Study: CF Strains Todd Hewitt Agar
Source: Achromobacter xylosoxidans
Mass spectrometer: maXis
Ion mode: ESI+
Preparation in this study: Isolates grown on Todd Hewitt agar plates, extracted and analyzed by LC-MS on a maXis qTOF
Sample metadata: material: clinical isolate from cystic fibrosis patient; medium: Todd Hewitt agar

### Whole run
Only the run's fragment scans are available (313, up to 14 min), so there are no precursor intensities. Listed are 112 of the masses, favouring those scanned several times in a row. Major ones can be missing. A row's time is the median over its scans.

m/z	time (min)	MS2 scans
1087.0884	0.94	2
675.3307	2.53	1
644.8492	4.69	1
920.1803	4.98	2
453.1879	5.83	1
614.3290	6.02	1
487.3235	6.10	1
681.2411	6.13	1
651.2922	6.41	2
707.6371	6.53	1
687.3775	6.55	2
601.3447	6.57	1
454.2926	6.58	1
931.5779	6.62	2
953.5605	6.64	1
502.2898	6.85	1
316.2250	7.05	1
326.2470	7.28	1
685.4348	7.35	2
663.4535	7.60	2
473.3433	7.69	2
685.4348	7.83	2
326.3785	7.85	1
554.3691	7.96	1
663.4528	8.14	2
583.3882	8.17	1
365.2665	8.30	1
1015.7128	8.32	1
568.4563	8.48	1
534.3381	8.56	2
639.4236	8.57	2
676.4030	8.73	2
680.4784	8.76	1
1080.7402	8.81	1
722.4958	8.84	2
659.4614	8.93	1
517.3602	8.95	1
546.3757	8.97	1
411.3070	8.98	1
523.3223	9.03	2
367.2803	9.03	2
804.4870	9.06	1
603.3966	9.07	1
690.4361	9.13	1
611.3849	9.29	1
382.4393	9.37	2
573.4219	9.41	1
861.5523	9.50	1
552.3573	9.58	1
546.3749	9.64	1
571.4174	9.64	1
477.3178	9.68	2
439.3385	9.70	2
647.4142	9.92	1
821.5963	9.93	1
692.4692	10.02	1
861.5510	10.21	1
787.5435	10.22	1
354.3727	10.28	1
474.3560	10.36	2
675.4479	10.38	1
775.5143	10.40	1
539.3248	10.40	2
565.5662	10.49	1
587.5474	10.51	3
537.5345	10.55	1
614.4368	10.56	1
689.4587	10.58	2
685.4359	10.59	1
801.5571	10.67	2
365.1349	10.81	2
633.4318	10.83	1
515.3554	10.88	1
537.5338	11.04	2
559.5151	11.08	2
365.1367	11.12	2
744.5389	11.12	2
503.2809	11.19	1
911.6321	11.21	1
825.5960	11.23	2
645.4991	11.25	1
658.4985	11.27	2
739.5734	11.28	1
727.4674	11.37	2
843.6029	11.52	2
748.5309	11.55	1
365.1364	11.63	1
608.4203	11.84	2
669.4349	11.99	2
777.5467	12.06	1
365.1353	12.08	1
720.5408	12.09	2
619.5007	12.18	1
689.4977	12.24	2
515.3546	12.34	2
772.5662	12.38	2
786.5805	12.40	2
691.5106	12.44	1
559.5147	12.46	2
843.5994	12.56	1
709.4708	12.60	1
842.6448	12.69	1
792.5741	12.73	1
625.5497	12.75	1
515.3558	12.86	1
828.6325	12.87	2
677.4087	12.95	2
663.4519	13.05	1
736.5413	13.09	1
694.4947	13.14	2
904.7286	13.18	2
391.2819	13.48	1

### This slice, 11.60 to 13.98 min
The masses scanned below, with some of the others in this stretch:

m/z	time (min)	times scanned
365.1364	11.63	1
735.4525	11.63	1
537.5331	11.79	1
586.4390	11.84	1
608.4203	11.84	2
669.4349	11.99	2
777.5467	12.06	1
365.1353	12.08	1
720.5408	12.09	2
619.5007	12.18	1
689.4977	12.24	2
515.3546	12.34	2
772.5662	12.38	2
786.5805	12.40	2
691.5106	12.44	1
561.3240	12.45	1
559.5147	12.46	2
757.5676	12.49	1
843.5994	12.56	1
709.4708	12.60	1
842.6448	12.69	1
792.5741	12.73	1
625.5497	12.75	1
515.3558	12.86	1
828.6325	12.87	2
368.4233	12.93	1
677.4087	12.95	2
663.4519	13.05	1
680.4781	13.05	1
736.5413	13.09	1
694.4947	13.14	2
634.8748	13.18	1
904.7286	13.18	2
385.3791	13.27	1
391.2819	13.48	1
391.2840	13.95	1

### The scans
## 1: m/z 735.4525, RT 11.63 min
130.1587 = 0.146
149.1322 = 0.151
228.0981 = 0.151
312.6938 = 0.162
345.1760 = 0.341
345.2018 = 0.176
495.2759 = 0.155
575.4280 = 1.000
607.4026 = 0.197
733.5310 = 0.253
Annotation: Fragments with one fitting formula: 149.1322 C11H17+, 130.1587 C8H20N+. No confident formula. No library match.

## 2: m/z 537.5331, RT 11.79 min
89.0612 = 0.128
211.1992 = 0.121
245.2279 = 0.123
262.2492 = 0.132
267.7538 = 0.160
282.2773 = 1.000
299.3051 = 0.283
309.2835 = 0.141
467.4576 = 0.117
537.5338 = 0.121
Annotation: Best ion formula, uncertain: C34H69N2O2+.
Candidates for C34H68N2O2 [M+H]+, with the chance of each:
  N-[2-(hexadecanoylamino)ethyl]hexadecanamide, CCCCCCCCCCCCCCCC(=O)NCCNC(=O)CCCCCCCCCCCCCCC (0.46)
  not listed (0.54)
Peak formulas, by exact mass:
  537.5338 = C34H69N2O2+ precursor
  467.4576 = C29H59N2O2+ loss of C5H10
  299.3051 = C18H39N2O+
  282.2773 = C18H36NO+

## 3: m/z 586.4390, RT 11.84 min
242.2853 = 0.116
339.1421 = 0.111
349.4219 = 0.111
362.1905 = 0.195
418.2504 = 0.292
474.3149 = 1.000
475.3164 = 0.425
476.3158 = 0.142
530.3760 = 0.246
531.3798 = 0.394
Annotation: Likely formula C36H60NO3P ([M+H]+, ion C36H61NO3P+). A better scan would help confirm this.
Candidates for C36H60NO3P [M+H]+, with the chance of each:
  CCCCN(CCCC)P(=O)(Oc1ccc(C(C)(C)C)cc1C(C)(C)C)Oc1ccc(C(C)(C)C)cc1C(C)(C)C (in silico) (0.09)
  CC(C)(C)c1cc(C(C)(C)C)c(OP(N)(=O)Oc2c(C(C)(C)C)cc(C(C)(C)C)cc2C(C)(C)C)c(C(C)(C)C)c1 (in silico) (0.03)
  not listed (0.88)
Peak formulas, by exact mass:
  530.3760 = C32H53NO3P+ loss of C4H8
  474.3149 = C28H45NO3P+
  418.2504 = C24H37NO3P+
  242.2853 = C16H36N+

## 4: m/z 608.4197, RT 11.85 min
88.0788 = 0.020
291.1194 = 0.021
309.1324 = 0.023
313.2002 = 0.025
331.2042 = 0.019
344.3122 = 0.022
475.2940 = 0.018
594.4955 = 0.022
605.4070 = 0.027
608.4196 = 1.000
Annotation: Appears at about the same time as scan 3, and together they fit one molecule, C36H60NO3P, as [M+H]+ there and [M+Na]+ here. That would make the ion C36H60NNaO3P+.

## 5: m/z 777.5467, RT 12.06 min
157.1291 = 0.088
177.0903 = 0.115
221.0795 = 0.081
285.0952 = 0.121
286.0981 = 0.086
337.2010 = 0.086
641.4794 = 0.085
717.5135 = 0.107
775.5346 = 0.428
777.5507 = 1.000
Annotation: No confident formula. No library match.

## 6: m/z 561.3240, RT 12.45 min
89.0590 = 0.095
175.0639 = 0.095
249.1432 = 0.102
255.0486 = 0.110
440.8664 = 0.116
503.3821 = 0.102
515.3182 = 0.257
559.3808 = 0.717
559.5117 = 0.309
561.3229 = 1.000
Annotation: Mass differences fit CH2O2 to 515.3182. Fragments with one fitting formula: 89.0590 C4H9O2+. No confident formula. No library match.

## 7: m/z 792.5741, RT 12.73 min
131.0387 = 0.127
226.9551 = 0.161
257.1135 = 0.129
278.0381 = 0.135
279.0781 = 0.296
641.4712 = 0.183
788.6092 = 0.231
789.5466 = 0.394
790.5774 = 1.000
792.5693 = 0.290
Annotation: Best ion formula, uncertain: C42H83NO10P+.

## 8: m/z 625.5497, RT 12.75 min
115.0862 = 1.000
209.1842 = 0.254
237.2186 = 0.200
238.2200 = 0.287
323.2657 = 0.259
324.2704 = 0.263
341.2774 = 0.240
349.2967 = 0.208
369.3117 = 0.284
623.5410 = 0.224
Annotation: Best ion formula, uncertain: C37H73N2O5+.
Candidates for C37H72N2O5 [M+H]+, with the chance of each:
  CCCCCCCCCCCCCCCC(=O)OC(CCCCCCCC)CCCCCCC(=O)NC(CCCN)C(=O)O (0.18)
  CCCCCCCCCCCCCCCCCC(=O)OC(CCCCCC)CCCCCCC(=O)NC(CCCN)C(=O)O (0.14)
  CCCCCCCCCCCCCC(=O)OC(CCCCCCCCC)CCCCCCCC(=O)NC(CCCN)C(=O)O (0.04)
  CCCCCCCCCCCCCCCC(=O)OC(CCCCCCCCCCCCC)CC(=O)NC(CCCN)C(=O)O (0.04)
  not listed (0.60)
Peak formulas, by exact mass:
  369.3117 = C21H41N2O3+
  341.2774 = C19H37N2O3+
  323.2657 = C19H35N2O2+
  237.2186 = C16H29O+
  115.0862 = C5H11N2O+

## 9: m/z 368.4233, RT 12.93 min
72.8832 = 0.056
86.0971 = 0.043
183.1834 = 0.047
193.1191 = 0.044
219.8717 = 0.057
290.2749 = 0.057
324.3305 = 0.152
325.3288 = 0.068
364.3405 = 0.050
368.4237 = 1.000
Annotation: Fragments with one fitting formula: 86.0971 C5H12N+. No confident formula. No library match.

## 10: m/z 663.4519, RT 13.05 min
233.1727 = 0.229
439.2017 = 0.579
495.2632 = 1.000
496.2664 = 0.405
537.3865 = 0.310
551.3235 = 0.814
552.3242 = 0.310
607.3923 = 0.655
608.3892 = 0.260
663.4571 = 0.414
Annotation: Tentatively Tris(2,4-di-tert-butylphenyl)phosphate, CC(C)(C)c1ccc(OP(=O)(Oc2ccc(C(C)(C)C)cc2C(C)(C)C)Oc2ccc(C(C)(C)C)cc2C(C)(C)C)c(C(C)(C)C)c1 (C42H63O4P, [M+H]+).

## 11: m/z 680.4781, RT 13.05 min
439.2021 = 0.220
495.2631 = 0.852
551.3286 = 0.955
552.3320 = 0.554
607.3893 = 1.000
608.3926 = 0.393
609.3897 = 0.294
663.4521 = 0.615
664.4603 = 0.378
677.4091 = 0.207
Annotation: Appears at about the same time as scan 10, and together they fit one molecule, C42H63O4P, as [M+H]+ there and [M+NH4]+ here. That would make the ion C42H67NO4P+.
Peak formulas, by exact mass:
  663.4521 = C42H64O4P+ loss of NH3
  607.3893 = C38H56O4P+ loss of C4H11N
  551.3286 = C34H48O4P+
  495.2631 = C30H40O4P+
  439.2021 = C26H32O4P+

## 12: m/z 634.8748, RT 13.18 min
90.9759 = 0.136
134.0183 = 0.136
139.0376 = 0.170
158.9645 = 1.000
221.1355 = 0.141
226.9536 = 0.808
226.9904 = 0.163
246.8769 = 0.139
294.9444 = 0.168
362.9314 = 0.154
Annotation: Reads as salt cluster ion. A better scan would help confirm this.

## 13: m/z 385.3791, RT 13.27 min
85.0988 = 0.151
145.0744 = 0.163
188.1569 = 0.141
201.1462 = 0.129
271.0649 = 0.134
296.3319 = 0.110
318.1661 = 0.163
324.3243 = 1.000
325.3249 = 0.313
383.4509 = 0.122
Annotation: Best ion formula, uncertain: C23H49N2O2+.

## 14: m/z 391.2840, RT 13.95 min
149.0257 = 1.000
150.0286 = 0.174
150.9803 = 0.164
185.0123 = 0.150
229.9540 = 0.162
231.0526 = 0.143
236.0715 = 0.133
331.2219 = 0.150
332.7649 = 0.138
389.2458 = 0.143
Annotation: Best ion formula, uncertain: C24H39O4+. Some main peaks are unassigned, so the spectrum may be mixed.

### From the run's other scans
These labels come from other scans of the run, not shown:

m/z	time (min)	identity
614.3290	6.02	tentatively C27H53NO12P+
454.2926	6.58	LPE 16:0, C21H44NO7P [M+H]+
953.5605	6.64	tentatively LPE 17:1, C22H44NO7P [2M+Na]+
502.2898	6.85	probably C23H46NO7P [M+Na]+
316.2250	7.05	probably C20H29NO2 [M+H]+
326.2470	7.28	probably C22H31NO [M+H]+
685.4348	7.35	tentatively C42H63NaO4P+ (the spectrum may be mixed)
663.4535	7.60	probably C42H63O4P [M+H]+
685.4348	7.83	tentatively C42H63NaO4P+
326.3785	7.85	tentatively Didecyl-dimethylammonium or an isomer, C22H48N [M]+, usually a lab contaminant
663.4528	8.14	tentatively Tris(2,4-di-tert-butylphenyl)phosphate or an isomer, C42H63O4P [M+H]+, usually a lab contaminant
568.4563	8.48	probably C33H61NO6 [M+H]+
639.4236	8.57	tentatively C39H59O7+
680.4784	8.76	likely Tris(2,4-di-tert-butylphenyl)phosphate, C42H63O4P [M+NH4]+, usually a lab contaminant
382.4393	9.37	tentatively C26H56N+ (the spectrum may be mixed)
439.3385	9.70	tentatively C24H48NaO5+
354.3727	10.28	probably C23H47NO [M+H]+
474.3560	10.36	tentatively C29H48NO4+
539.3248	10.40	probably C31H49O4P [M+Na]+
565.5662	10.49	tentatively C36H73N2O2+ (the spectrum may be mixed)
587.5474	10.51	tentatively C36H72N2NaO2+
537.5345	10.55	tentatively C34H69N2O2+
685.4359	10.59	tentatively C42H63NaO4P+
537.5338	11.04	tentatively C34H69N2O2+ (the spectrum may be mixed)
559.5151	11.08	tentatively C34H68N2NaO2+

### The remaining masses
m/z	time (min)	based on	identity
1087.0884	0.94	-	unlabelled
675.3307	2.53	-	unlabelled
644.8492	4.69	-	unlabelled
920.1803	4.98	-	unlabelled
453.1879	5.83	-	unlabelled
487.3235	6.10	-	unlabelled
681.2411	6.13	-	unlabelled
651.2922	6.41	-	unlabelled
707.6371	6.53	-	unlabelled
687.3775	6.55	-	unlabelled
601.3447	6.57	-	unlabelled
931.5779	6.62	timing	probably [2M+H]+ of the molecule that gives 953.5605 (tentatively LPE 17:1)
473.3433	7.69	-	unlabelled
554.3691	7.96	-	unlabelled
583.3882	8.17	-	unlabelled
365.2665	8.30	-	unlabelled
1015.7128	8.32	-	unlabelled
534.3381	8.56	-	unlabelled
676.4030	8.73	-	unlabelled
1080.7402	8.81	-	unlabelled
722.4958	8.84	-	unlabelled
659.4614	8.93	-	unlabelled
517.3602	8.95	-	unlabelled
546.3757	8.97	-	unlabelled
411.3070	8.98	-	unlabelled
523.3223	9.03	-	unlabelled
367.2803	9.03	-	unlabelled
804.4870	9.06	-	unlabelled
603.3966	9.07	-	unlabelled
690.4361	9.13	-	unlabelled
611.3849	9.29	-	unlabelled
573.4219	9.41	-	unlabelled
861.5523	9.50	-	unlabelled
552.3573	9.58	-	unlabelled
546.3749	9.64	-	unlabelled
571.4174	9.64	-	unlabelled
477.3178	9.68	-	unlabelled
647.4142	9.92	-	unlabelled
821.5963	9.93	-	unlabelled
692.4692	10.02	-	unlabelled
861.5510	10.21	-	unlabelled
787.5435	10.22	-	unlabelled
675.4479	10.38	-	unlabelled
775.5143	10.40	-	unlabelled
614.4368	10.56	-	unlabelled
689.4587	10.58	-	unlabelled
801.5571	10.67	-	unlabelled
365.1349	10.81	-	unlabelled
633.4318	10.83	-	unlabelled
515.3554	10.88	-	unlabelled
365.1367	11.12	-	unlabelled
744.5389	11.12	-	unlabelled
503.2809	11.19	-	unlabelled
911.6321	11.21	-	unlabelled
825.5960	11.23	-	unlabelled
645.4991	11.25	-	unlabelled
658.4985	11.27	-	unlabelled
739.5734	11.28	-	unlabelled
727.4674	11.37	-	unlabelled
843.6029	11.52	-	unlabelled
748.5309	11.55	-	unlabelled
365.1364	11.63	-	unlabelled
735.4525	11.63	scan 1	unlabelled
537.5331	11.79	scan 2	tentatively C34H69N2O2+
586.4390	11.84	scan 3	probably C36H60NO3P [M+H]+
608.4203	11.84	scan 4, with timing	probably [M+Na]+ of the molecule that gives 586.4390 (C36H60NO3P)
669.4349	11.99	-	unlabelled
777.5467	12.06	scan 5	unlabelled
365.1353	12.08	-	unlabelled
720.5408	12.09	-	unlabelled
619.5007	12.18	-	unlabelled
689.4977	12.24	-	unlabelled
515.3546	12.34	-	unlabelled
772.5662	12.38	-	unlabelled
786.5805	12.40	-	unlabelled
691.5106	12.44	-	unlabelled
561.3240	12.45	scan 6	unlabelled
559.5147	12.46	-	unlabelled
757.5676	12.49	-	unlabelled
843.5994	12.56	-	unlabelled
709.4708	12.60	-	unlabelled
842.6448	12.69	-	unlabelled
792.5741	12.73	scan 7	tentatively C42H83NO10P+
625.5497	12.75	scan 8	tentatively C37H73N2O5+
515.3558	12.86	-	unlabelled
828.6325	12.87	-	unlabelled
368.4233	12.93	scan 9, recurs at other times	unlabelled (perhaps background, or a peak's tail)
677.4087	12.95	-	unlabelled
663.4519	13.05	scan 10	tentatively Tris(2,4-di-tert-butylphenyl)phosphate, C42H63O4P [M+H]+, usually a lab contaminant
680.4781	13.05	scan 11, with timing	probably [M+NH4]+ of the molecule that gives 663.4519 (tentatively Tris(2,4-di-tert-butylphenyl)phosphate), usually a lab contaminant
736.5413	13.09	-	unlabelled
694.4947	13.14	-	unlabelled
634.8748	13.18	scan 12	probably a salt cluster ion
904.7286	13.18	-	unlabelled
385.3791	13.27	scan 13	tentatively C23H49N2O2+
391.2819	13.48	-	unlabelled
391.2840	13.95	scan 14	tentatively C24H39O4+ (the spectrum may be mixed)

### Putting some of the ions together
- At 6.64 min, 2 masses probably come from one molecule, tentatively LPE 17:1 (C22H44NO7P): 953.5605 [2M+Na]+ and 931.5779 [2M+H]+.
- At 11.84 min, 2 masses probably come from one molecule, C36H60NO3P: 586.4390 [M+H]+ and 608.4203 [M+Na]+.
- At 13.05 min, 2 masses probably come from one molecule, tentatively Tris(2,4-di-tert-butylphenyl)phosphate (C42H63O4P), usually a lab contaminant: 663.4519 [M+H]+ and 680.4781 [M+NH4]+.